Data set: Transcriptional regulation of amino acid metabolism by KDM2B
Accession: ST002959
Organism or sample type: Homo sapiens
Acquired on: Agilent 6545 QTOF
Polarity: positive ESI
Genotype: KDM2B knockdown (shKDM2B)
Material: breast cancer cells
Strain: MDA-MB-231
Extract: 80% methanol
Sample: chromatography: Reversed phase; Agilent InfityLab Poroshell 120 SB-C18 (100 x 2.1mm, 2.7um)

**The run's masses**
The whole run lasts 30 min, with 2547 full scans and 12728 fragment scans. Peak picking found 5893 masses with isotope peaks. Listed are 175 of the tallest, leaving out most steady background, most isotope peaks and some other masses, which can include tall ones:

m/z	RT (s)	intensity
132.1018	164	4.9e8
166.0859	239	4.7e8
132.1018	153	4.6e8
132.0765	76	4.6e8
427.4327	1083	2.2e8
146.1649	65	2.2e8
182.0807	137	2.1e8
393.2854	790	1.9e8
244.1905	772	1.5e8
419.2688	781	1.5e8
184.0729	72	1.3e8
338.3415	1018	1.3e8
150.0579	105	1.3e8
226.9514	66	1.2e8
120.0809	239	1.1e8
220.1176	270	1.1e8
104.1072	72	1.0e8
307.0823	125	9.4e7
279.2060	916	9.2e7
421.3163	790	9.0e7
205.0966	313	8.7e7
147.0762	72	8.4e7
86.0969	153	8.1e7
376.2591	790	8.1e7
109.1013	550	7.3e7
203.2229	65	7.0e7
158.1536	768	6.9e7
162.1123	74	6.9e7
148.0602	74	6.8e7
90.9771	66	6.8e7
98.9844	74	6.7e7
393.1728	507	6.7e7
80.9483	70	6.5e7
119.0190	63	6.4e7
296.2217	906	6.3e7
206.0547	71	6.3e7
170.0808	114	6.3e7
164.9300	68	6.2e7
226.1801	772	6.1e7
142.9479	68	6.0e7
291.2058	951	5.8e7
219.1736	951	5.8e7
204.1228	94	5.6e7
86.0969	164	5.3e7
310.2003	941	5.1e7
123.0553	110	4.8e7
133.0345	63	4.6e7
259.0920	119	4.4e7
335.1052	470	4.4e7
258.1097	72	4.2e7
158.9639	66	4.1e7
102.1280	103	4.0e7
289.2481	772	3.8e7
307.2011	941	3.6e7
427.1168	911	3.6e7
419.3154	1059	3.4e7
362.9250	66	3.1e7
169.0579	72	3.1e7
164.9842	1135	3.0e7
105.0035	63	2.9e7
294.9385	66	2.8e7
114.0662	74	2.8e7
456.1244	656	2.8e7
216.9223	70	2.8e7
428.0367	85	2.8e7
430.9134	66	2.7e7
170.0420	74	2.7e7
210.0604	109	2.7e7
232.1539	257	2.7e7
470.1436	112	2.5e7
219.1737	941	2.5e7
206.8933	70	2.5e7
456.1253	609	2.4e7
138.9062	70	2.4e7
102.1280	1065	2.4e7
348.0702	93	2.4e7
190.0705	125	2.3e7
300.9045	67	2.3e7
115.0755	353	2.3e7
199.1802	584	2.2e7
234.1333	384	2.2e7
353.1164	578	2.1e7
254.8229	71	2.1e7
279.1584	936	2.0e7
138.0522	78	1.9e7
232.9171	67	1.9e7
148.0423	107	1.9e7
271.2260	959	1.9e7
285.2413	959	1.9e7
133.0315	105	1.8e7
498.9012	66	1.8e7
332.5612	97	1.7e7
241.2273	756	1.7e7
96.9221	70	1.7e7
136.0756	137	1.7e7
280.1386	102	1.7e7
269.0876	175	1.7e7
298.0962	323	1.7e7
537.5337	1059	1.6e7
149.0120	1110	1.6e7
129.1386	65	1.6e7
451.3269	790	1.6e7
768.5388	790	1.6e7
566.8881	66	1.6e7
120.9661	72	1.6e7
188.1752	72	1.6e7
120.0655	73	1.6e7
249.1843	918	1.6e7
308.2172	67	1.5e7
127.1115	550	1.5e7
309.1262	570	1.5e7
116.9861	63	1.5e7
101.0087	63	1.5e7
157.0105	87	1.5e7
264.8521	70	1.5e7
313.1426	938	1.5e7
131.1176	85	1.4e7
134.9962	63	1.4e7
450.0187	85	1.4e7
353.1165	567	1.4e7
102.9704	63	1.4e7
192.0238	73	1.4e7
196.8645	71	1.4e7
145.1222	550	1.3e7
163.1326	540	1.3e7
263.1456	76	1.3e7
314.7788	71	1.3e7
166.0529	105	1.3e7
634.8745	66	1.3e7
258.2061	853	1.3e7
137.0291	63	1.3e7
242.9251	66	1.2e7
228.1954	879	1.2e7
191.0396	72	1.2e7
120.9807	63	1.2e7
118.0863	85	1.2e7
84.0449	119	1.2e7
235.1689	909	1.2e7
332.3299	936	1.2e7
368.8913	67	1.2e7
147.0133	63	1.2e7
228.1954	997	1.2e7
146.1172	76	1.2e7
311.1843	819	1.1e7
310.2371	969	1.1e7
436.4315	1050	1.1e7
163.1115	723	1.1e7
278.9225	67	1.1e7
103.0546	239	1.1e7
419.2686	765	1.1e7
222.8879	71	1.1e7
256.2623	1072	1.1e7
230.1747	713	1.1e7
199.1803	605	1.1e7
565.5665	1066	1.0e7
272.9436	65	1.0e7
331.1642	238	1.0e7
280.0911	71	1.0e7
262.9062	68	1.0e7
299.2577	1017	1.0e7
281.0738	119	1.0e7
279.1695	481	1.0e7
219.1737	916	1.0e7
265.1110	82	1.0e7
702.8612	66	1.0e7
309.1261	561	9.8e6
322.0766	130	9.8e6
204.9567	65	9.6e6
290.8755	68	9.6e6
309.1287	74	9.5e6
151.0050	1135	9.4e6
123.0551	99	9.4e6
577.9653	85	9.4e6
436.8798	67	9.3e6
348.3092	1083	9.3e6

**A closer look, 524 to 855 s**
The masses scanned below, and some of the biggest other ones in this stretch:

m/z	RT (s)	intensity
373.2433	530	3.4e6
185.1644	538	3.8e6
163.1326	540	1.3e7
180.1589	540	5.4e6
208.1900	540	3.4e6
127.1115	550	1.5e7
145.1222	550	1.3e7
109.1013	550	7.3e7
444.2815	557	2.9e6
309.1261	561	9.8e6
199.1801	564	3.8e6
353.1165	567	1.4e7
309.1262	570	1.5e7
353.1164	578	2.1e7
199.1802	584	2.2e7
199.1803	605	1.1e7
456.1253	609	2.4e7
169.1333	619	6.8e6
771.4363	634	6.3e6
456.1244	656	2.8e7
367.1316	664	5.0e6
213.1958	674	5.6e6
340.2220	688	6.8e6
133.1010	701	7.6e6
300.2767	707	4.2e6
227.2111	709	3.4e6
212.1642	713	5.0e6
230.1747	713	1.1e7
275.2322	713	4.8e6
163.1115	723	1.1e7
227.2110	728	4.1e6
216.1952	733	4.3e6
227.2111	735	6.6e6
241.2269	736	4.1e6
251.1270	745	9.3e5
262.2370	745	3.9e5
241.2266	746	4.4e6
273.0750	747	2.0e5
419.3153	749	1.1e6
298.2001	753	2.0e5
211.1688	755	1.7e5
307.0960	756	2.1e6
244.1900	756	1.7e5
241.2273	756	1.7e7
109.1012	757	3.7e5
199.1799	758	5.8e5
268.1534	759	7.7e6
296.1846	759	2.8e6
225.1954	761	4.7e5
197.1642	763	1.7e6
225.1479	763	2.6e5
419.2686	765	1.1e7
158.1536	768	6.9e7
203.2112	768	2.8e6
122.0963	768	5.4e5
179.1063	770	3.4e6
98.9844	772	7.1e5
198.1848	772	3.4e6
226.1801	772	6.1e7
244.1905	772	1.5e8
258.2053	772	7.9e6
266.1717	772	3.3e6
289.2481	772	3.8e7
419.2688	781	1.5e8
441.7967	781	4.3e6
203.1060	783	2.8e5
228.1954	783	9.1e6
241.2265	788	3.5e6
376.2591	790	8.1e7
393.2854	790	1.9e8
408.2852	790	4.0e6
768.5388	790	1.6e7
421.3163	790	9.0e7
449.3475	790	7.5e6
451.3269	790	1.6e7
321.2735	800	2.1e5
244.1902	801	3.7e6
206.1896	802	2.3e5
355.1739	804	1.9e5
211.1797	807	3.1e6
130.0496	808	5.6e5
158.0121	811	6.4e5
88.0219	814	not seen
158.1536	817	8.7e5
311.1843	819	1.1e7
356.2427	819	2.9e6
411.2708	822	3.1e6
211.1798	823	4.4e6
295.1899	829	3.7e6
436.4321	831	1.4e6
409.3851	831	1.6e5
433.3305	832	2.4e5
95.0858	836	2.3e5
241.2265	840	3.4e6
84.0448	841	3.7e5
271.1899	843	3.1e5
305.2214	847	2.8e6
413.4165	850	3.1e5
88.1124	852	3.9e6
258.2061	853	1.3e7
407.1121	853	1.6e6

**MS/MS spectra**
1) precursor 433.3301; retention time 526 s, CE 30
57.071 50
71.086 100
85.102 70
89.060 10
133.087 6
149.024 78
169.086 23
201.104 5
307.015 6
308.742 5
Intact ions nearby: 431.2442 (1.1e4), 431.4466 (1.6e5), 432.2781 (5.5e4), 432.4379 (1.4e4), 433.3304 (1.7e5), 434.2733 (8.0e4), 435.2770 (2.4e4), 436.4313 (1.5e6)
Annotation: Likely formula C27H44O4 ([M+H]+, ion C27H45O4+).
Fragment ions:
  57.071: C4H9+
  71.086: C5H11+
  85.102: C6H13+
  149.024: C8H5O3+
  169.086: C9H13O3+
Possible structures for C27H44O4 [M+H]+ (probability):
  0.14 CC(C)CCCCCCCOC(=O)c1ccccc1C(=O)OCCCCCCC(C)C
  0.09 2-O-decyl 1-O-nonyl benzene-1,2-dicarboxylate, CCCCCCCCCCOC(=O)c1ccccc1C(=O)OCCCCCCCCC
  0.77 none of these

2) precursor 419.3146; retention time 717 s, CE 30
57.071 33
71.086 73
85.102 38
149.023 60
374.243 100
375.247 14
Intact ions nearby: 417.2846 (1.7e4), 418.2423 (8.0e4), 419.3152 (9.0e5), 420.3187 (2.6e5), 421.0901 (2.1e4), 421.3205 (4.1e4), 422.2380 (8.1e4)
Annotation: Likely formula C26H42O4 ([M+H]+, ion C26H43O4+).
Fragment ions:
  57.071: C4H9+
  71.086: C5H11+
  85.102: C6H13+
  149.023: C8H5O3+
Possible structures for C26H42O4 [M+H]+ (probability):
  0.22 Diisononyl phthalate, CC(C)CCCCCCOC(=O)c1ccccc1C(=O)OCCCCCCC(C)C
  0.09 Bis(3,5,5-trimethylhexyl) phthalate, CC(CCOC(=O)c1ccccc1C(=O)OCCC(C)CC(C)(C)C)CC(C)(C)C
  0.06 Maxacalcitol, C=C1C(=CC=C2CCCC3(C)C2CCC3C(C)OCCC(C)(C)O)CC(O)CC1O
  0.05 bis(2,4-dimethylheptyl) benzene-1,2-dicarboxylate, CCCC(C)CC(C)COC(=O)c1ccccc1C(=O)OCC(C)CC(C)CCC
  0.04 bis(4,5-dimethylheptyl) benzene-1,2-dicarboxylate, CCC(C)C(C)CCCOC(=O)c1ccccc1C(=O)OCCCC(C)C(C)CC
  0.54 none of these

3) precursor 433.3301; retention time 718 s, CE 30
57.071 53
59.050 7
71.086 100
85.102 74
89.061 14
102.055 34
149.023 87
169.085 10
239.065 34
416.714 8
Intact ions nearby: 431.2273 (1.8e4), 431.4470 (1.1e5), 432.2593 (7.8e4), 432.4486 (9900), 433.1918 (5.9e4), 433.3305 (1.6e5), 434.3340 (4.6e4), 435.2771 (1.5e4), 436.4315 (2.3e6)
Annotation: Ion formula C27H45O4+; adduct and structure open.
Fragment ions:
  57.071: C4H9+
  59.050: C3H7O+
  71.086: C5H11+
  85.102: C6H13+
  149.023: C8H5O3+

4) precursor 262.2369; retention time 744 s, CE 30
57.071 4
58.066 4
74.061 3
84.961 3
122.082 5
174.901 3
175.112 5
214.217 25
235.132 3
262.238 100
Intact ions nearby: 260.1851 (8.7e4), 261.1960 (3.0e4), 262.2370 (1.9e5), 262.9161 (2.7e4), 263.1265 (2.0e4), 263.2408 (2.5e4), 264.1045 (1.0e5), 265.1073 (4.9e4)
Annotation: Ion formula C14H32NO3+; adduct and structure open.
Fragment ions:
  57.071: C4H9+
  58.066: C3H8N+
  74.061: C3H8NO+
  122.082: C4H12NO3+
  214.217: C13H28NO+ (CH4O2 lost)
  262.238: C14H32NO3+ precursor
Possible structures for C14H32NO3 [M]+ (probability):
  0.10 CCCCCCCCCC[N+](O)(CCO)CCO (in silico)
  0.04 CCCCCCCCCC[N+](CO)(CO)CCO (in silico)
  0.86 none of these

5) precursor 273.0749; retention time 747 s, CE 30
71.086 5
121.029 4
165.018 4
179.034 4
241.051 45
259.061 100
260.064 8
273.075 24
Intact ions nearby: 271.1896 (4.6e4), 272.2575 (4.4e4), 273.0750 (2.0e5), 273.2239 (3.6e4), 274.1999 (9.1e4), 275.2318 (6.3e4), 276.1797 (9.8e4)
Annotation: Likely formula C15H12O5 ([M+H]+, ion C15H13O5+).
Fragment ions:
  121.029: C7H5O2+
  165.018: C8H5O4+
  179.034: C9H7O4+ (C6H6O lost)
  241.051: C14H9O4+ (CH4O lost)
  259.061: C14H11O5+ (CH2 lost)
  273.075: C15H13O5+ precursor
Possible structures for C15H12O5 [M+H]+ (probability):
  0.18 methyl 2-hydroxy-5-(2-hydroxybenzoyl)benzoate, COC(=O)c1cc(C(=O)c2ccccc2O)ccc1O
  0.82 none of these

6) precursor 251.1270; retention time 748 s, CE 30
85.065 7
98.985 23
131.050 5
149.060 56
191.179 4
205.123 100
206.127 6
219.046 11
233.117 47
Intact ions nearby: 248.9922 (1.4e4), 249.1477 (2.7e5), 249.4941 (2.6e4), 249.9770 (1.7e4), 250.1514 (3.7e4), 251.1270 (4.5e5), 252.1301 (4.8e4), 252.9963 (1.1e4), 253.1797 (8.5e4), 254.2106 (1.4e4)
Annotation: Likely formula C14H18O4 ([M+H]+, ion C14H19O4+).
Fragment ions:
  85.065: C5H9O+
  131.050: C9H7O+
  149.060: C9H9O2+
  205.123: C13H17O2+ (CH2O2 lost)
  233.117: C14H17O3+ (H2O lost)
Possible structures for C14H18O4 [M+H]+ (probability):
  0.05 5-(4-methoxy-3-methylphenyl)-3-methyl-5-oxopentanoic acid, COc1ccc(C(=O)CC(C)CC(=O)O)cc1C
  0.03 5-(4-methoxy-2-methylphenyl)-3-methyl-5-oxopentanoic acid, COc1ccc(C(=O)CC(C)CC(=O)O)c(C)c1
  0.03 5-(3-methoxy-4-methylphenyl)-3-methyl-5-oxopentanoic acid, COc1cc(C(=O)CC(C)CC(=O)O)ccc1C
  0.89 none of these

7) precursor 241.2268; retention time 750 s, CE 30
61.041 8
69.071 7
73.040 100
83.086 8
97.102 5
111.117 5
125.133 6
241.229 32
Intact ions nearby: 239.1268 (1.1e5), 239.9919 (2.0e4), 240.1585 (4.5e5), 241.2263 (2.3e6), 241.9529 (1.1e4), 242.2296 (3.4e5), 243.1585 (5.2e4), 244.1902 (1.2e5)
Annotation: Likely formula C14H28N2O ([M+H]+, ion C14H29N2O+).
Fragment ions:
  69.071: C5H9+
  73.040: C2H5N2O+
  83.086: C6H11+
  97.102: C7H13+
  111.117: C8H15+
  125.133: C9H17+
  241.229: C14H29N2O+ precursor
Possible structures for C14H28N2O [M+H]+ (probability):
  0.08 4-undecylimidazolidin-2-one, CCCCCCCCCCCC1CNC(=O)N1
  0.07 5,5-dipentyl-1,3-diazinan-2-one, CCCCCC1(CCCCC)CNC(=O)NC1
  0.04 4,5,6-tri(propan-2-yl)-1,3-diazepan-2-one, CC(C)C1CNC(=O)NC(C(C)C)C1C(C)C
  0.03 CCCCCC1(CCCCC)CCNC(=O)N1 (in silico)
  0.78 none of these

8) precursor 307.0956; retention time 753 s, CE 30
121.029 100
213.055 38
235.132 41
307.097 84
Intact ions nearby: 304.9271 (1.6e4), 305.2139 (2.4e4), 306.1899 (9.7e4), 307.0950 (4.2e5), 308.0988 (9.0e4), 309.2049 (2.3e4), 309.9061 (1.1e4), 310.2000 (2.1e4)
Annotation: Likely formula C19H14O4 ([M+H]+, ion C19H15O4+). Class: Benzene and substituted derivatives.
Fragment ions:
  121.029: C7H5O2+
  213.055: C13H9O3+ (C6H6O lost)
  307.097: C19H15O4+ precursor
Possible structures for C19H14O4 [M+H]+ (probability):
  0.11 O=C(c1ccc(O)cc1)c1ccc(O)cc1-c1ccc(O)cc1
  0.04 [4-(4-hydroxyphenoxy)phenyl]-(4-hydroxyphenyl)methanone, O=C(c1ccc(O)cc1)c1ccc(Oc2ccc(O)cc2)cc1
  0.03 O=C(c1ccc(O)cc1)c1ccc(O)c(-c2ccc(O)cc2)c1
  0.82 none of these

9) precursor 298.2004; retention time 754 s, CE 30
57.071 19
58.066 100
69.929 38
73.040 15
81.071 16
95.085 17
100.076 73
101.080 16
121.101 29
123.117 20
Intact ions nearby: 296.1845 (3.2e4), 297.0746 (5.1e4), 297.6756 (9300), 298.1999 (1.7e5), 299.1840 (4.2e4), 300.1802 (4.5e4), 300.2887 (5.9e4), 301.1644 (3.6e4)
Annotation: Ion formula C16H28NO4+; adduct and structure open.
Fragment ions:
  57.071: C4H9+
  81.071: C6H9+
  95.085: C7H11+
  121.101: C9H13+
  123.117: C9H15+

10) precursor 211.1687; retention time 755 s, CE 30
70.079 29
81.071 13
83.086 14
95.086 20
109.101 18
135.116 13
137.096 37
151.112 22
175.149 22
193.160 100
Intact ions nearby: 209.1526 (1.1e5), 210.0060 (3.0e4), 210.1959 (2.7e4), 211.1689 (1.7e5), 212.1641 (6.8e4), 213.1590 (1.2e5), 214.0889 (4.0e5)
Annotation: Likely formula C13H22O2 ([M+H]+, ion C13H23O2+).
Fragment ions:
  81.071: C6H9+
  83.086: C6H11+
  95.086: C7H11+
  109.101: C8H13+
  137.096: C9H13O+ (C4H10O lost)
  151.112: C10H15O+ (C3H8O lost)
  175.149: C13H19+ (2 H2O lost)
  193.160: C13H21O+ (H2O lost)

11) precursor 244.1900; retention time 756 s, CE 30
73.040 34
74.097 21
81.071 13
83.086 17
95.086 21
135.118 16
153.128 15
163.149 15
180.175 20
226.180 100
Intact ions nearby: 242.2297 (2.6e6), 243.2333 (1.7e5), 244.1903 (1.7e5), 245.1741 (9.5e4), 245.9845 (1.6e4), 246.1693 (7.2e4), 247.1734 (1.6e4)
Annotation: Ion formula C13H26NO3+; adduct and structure open.
Fragment ions:
  74.097: C4H12N+
  81.071: C6H9+
  83.086: C6H11+
  95.086: C7H11+
  135.118: C10H15+
  153.128: C10H17O+ (C3H9NO2 lost)
  163.149: C12H19+
  180.175: C12H22N+ (CH2O2 + H2O lost)
  226.180: C13H24NO2+ (H2O lost)

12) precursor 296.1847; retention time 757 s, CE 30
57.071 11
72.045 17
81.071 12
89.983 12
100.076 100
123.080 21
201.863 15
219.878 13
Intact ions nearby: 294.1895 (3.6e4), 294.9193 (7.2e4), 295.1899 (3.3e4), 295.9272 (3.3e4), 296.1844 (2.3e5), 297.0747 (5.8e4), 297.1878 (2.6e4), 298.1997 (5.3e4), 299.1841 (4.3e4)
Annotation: Ion formula C16H26NO4+; adduct and structure open.
Fragment ions:
  57.071: C4H9+
  81.071: C6H9+
  123.080: C8H11O+

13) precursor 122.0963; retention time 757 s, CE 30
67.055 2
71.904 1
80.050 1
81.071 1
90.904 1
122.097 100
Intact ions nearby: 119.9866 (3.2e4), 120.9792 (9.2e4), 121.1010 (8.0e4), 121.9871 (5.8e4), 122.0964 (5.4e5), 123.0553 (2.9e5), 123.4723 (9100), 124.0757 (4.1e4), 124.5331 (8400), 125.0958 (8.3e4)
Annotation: Ion formula C8H12N+; adduct and structure open.
Fragment ions:
  67.055: C5H7+ (C3H5N lost)
  80.050: C5H6N+ (C3H6 lost)
  81.071: C6H9+ (C2H3N lost)
  122.097: C8H12N+ precursor

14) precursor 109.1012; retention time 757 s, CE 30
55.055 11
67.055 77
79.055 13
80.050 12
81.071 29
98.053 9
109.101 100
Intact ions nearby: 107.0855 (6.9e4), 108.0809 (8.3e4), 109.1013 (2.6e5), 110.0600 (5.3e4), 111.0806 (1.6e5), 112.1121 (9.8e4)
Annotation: Ion formula C8H13+; adduct and structure open.
Fragment ions:
  55.055: C4H7+ (C4H6 lost)
  67.055: C5H7+ (C3H6 lost)
  79.055: C6H7+ (C2H6 lost)
  81.071: C6H9+ (C2H4 lost)
  109.101: C8H13+ precursor

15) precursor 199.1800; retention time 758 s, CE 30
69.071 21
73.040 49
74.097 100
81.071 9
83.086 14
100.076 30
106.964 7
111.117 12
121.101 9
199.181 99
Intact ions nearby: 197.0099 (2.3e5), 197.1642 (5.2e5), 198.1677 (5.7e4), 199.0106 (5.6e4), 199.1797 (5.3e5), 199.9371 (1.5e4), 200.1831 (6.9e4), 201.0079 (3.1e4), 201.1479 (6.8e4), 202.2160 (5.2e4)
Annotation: Likely formula C11H22N2O ([M+H]+, ion C11H23N2O+).
Fragment ions:
  69.071: C5H9+
  73.040: C2H5N2O+
  74.097: C4H12N+
  81.071: C6H9+
  83.086: C6H11+
  100.076: C5H10NO+ (C6H13N lost)
  111.117: C8H15+ (C3H8N2O lost)
  121.101: C9H13+
  199.181: C11H23N2O+ precursor
Possible structures for C11H22N2O [M+H]+ (probability):
  0.10 3-cyclohexyl-1,1-diethylurea, CCN(CC)C(=O)NC1CCCCC1
  0.90 none of these

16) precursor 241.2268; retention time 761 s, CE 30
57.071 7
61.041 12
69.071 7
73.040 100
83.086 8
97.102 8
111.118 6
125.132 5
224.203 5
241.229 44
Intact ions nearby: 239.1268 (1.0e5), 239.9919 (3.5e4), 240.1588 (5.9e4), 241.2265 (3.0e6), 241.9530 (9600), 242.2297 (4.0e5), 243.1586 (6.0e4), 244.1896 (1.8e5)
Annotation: Likely formula C14H28N2O ([M+H]+, ion C14H29N2O+).
Fragment ions:
  57.071: C4H9+
  69.071: C5H9+
  73.040: C2H5N2O+
  83.086: C6H11+
  97.102: C7H13+
  111.118: C8H15+
  125.132: C9H17+
  224.203: C14H26NO+ (NH3 lost)
  241.229: C14H29N2O+ precursor
Possible structures for C14H28N2O [M+H]+ (probability):
  0.08 4-undecylimidazolidin-2-one, CCCCCCCCCCCC1CNC(=O)N1
  0.07 5,5-dipentyl-1,3-diazinan-2-one, CCCCCC1(CCCCC)CNC(=O)NC1
  0.04 4,5,6-tri(propan-2-yl)-1,3-diazepan-2-one, CC(C)C1CNC(=O)NC(C(C)C)C1C(C)C
  0.03 CCCCCC1(CCCCC)CCNC(=O)N1 (in silico)
  0.78 none of these

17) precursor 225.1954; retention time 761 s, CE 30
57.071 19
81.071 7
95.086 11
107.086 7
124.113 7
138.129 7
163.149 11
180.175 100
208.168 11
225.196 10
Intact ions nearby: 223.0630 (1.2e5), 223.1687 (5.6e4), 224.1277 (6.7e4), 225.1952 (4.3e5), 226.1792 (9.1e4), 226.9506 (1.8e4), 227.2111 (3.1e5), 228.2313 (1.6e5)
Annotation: Likely formula C13H24N2O ([M+H]+, ion C13H25N2O+).
Fragment ions:
  57.071: C4H9+
  81.071: C6H9+
  95.086: C7H11+
  107.086: C8H11+
  124.113: C8H14N+
  138.129: C9H16N+ (C4H9NO lost)
  163.149: C12H19+ (CH6N2O lost)
  180.175: C12H22N+ (CH3NO lost)
  225.196: C13H25N2O+ precursor

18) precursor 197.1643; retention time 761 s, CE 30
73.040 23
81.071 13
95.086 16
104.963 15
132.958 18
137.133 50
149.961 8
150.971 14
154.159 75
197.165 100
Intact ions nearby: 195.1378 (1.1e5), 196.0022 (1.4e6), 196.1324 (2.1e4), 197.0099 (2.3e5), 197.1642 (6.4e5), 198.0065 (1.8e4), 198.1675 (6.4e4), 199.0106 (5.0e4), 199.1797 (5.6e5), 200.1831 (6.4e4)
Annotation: Likely formula C11H20N2O ([M+H]+, ion C11H21N2O+).
Fragment ions:
  73.040: C2H5N2O+
  81.071: C6H9+
  95.086: C7H11+
  137.133: C10H17+ (CH4N2O lost)
  154.159: C10H20N+ (HNCO lost)
  197.165: C11H21N2O+ precursor

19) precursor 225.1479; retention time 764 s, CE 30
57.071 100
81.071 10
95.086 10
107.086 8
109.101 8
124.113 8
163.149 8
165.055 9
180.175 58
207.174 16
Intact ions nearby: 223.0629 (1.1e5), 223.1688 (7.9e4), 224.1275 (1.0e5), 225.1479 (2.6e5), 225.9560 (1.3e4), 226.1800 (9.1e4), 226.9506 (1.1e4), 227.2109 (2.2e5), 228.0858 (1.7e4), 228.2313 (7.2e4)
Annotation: Likely formula C13H20O3 ([M+H]+, ion C13H21O3+).
Fragment ions:
  57.071: C4H9+
  81.071: C6H9+
  95.086: C7H11+
  107.086: C8H11+
  109.101: C8H13+
  163.149: C12H19+ (CH2O3 lost)

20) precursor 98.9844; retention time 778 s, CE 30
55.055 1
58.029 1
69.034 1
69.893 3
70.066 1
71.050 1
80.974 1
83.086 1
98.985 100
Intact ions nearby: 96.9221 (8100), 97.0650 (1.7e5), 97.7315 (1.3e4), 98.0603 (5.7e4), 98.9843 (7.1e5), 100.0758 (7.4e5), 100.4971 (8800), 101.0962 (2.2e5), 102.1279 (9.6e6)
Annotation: Precursor loses H2O to 80.974.

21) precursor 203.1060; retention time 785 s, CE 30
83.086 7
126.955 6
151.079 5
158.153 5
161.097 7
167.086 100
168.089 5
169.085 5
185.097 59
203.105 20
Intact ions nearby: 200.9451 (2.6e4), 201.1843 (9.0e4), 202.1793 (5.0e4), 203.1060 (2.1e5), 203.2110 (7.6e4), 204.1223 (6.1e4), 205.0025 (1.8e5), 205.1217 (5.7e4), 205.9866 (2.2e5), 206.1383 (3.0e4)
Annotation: Likely formula C13H14O2 ([M+H]+, ion C13H15O2+).
Fragment ions:
  83.086: C6H11+
  161.097: C11H13O+ (C2H2O lost)
  167.086: C13H11+ (2 H2O lost)
  185.097: C13H13O+ (H2O lost)
  203.105: C13H15O2+ precursor

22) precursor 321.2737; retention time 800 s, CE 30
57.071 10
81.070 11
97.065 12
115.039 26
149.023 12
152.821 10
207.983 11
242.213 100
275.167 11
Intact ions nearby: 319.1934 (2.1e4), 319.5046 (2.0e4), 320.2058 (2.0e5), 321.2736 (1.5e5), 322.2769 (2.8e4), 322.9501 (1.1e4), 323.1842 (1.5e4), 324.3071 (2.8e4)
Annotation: Formula candidates: C16H37N2O4+, score 0.55. If C16H37N2O4+: assigned product ions: 242.213 C14H28NO2+, 115.039 C5H7O3+, 97.065 C6H9O+, 81.070 C6H9+, 57.071 C4H9+.

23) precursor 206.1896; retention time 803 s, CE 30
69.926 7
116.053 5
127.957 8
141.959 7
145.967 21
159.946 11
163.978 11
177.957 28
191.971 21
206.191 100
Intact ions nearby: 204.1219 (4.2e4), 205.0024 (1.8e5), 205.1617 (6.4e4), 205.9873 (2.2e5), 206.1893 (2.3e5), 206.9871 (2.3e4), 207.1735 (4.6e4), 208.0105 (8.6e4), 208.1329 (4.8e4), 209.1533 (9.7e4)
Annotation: No annotation. The spectrum may be mixed.

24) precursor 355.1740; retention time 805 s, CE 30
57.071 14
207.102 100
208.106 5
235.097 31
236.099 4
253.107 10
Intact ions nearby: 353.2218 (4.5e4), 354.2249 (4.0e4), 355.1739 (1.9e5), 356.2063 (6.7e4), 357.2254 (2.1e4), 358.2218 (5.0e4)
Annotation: Likely formula C18H26O7 ([M+H]+, ion C18H27O7+).
Fragment ions:
  57.071: C4H9+
  207.102: C12H15O3+
  235.097: C13H15O4+

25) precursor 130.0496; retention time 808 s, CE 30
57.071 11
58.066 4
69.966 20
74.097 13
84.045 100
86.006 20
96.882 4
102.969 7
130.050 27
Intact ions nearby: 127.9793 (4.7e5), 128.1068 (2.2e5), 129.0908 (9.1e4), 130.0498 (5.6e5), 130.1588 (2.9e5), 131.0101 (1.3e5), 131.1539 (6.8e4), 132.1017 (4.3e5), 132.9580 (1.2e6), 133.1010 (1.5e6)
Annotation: Ion formula C5H8NO3+; adduct and structure open. Class: Carboxylic acids and derivatives.
Fragment ions:
  58.066: C3H8N+ (C2O3 lost)
  84.045: C4H6NO+ (CH2O2 lost)
  130.050: C5H8NO3+ precursor

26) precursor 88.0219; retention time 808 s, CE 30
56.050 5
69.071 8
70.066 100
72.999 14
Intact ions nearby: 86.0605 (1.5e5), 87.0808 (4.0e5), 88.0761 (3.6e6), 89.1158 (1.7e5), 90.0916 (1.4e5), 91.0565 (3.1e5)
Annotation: Not annotated.

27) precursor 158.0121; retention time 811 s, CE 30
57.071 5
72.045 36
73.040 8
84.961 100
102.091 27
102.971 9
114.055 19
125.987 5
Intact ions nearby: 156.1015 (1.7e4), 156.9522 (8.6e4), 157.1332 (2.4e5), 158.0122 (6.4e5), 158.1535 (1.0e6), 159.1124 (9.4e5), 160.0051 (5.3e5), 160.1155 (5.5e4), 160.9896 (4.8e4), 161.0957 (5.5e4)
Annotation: No confident match or formula. The spectrum may be mixed.

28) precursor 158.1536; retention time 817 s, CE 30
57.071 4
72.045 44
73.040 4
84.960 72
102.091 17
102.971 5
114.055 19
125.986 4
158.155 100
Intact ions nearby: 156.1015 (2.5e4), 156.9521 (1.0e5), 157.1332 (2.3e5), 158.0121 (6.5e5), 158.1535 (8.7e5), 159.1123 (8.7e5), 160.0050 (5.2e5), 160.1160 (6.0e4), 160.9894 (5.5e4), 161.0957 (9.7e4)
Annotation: Likely formula C9H19NO ([M+H]+, ion C9H20NO+).

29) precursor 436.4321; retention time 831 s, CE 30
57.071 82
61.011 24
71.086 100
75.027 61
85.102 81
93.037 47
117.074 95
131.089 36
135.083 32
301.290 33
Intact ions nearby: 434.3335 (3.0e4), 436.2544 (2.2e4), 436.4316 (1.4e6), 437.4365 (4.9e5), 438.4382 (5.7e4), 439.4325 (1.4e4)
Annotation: By mass alone: 85.102 C6H13+, 71.086 C5H11+.

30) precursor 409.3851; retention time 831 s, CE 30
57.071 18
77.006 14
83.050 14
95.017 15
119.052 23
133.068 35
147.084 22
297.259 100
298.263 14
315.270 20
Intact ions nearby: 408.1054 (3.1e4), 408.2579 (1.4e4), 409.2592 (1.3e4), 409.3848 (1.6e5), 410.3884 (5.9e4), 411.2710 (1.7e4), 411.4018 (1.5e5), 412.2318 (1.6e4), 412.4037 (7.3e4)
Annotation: By mass alone: 83.050 C5H7O+.

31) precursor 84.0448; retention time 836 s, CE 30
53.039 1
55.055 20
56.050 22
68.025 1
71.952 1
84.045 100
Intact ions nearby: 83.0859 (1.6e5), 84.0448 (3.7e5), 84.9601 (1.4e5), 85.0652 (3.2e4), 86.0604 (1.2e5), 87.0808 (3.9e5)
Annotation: Precursor loses CO to 56.050. By mass alone: 68.025 C2H2N3+.

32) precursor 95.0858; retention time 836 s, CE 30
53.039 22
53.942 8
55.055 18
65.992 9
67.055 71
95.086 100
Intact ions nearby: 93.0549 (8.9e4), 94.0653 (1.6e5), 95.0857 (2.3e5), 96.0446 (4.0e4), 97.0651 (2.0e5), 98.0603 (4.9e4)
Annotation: Precursor loses C2H4 to 67.055, C3H6 to 53.039.

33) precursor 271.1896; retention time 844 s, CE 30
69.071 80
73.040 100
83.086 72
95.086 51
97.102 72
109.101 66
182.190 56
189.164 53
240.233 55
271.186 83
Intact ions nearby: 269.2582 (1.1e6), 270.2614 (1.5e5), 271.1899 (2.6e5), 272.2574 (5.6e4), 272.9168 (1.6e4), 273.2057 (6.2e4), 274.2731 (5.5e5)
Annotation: By mass alone: 109.101 C8H13+, 97.102 C7H13+, 95.086 C7H11+, 83.086 C6H11+.

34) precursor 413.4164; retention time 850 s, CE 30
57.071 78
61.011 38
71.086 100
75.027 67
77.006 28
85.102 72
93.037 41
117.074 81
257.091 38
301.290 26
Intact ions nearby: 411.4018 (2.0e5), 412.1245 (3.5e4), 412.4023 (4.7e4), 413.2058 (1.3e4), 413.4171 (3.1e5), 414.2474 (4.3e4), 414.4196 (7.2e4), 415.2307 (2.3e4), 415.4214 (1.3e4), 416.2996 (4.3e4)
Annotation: By mass alone: 85.102 C6H13+, 71.086 C5H11+.

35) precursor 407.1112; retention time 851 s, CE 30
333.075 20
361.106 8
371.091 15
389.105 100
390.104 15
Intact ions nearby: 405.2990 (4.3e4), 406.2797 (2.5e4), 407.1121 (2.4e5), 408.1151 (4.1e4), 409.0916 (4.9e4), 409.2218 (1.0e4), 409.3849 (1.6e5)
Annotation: Likely formula C23H18O7 ([M+H]+, ion C23H19O7+).

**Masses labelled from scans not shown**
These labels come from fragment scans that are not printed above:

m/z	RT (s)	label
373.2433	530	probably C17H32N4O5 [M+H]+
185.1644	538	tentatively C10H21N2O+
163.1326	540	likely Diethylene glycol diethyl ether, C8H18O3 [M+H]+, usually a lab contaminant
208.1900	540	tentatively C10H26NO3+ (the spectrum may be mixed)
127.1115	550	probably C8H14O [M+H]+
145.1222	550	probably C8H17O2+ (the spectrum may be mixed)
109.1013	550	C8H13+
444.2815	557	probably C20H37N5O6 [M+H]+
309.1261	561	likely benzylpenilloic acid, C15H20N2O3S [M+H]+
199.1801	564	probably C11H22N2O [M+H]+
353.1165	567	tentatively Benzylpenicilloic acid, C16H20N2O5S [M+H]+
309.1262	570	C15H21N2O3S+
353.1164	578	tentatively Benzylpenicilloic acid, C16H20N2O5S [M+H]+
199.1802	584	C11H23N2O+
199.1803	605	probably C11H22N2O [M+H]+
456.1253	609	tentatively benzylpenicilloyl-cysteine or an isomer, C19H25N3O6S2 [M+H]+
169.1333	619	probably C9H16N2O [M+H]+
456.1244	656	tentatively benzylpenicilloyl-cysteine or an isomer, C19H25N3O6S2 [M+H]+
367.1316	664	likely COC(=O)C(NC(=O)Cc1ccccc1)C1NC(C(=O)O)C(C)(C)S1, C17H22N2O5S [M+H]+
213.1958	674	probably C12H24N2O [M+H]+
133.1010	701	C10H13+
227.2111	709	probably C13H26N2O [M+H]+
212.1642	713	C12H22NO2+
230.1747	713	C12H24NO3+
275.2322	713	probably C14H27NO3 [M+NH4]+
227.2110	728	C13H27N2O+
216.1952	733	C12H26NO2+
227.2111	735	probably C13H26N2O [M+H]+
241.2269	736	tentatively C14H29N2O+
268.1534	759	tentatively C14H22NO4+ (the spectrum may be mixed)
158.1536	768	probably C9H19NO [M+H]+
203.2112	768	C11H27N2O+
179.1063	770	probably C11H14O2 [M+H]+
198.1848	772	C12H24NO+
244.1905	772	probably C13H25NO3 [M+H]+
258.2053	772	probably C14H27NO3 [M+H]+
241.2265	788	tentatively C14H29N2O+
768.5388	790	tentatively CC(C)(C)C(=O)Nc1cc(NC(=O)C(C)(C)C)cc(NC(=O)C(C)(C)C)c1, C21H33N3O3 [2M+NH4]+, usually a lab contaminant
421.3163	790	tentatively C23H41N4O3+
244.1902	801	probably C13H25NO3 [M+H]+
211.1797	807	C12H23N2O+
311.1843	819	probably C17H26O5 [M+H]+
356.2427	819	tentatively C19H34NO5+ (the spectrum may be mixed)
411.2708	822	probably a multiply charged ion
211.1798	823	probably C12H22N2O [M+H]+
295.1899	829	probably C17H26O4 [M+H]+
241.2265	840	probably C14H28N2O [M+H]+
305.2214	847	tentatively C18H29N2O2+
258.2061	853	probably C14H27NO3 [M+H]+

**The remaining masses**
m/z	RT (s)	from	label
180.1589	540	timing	probably [M+NH4]+ of the molecule that gives 163.1326 (likely Diethylene glycol diethyl ether), usually a lab contaminant
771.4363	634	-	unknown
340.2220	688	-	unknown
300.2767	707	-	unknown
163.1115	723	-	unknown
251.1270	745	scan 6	probably C14H18O4 [M+H]+
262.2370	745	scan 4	C14H32NO3+
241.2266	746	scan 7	probably C14H28N2O [M+H]+
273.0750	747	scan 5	probably C15H12O5 [M+H]+
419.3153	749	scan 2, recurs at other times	probably C26H42O4 [M+H]+ (perhaps background, or a peak's tail)
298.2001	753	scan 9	C16H28NO4+
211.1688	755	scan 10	probably C13H22O2 [M+H]+
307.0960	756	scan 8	probably C19H14O4 [M+H]+
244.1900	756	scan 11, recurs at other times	C13H26NO3+ (perhaps background, or a peak's tail)
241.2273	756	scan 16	probably C14H28N2O [M+H]+
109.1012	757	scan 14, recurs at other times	C8H13+ (perhaps background, or a peak's tail)
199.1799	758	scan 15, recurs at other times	probably C11H22N2O [M+H]+ (perhaps background, or a peak's tail)
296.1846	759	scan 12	C16H26NO4+
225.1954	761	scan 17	probably C13H24N2O [M+H]+
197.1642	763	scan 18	probably C11H20N2O [M+H]+
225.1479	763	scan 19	probably C13H20O3 [M+H]+
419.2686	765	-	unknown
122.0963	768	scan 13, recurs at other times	C8H12N+ (perhaps background, or a peak's tail)
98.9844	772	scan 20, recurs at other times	unknown (perhaps background, or a peak's tail)
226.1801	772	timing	probably [M+H-H2O]+ of the molecule that gives 244.1905 (C13H25NO3)
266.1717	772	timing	probably [M+Na]+ of the molecule that gives 244.1905 (C13H25NO3)
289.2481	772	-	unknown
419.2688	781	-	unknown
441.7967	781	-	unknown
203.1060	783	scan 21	probably C13H14O2 [M+H]+
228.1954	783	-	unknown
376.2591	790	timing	probably [M+H]+ of the molecule that gives 768.5388 (C21H33N3O3), usually a lab contaminant
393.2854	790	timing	probably [M+NH4]+ of the molecule that gives 768.5388 (C21H33N3O3), usually a lab contaminant
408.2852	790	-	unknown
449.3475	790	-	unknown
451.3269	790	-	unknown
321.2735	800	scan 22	unknown
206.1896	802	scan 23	unknown
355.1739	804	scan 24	probably C18H26O7 [M+H]+
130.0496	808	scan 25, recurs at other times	C5H8NO3+ (perhaps background, or a peak's tail)
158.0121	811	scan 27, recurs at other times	unknown (perhaps background, or a peak's tail)
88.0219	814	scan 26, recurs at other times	unknown (perhaps background, or a peak's tail)
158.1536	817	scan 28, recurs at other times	probably C9H19NO [M+H]+ (perhaps background, or a peak's tail)
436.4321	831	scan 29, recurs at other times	unknown (perhaps background, or a peak's tail)
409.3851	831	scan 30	unknown
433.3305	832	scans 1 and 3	probably C27H44O4 [M+H]+
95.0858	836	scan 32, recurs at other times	unknown (perhaps background, or a peak's tail)
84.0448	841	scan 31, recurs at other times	unknown (perhaps background, or a peak's tail)
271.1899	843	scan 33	unknown
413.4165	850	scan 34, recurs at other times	unknown (perhaps background, or a peak's tail)
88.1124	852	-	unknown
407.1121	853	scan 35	probably C23H18O7 [M+H]+

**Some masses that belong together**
- At 540 s, 2 masses probably come from one molecule, likely Diethylene glycol diethyl ether (C8H18O3), usually a lab contaminant: 163.1326 [M+H]+ and 180.1589 [M+NH4]+.
- At 772 s, 3 masses probably come from one molecule, C13H25NO3: 244.1905 [M+H]+, 266.1717 [M+Na]+ and 226.1801 [M+H-H2O]+.
- At 790 s, 3 masses probably come from one molecule, tentatively CC(C)(C)C(=O)Nc1cc(NC(=O)C(C)(C)C)cc(NC(=O)C(C)(C)C)c1 (C21H33N3O3), usually a lab contaminant: 768.5388 [2M+NH4]+, 376.2591 [M+H]+ and 393.2854 [M+NH4]+.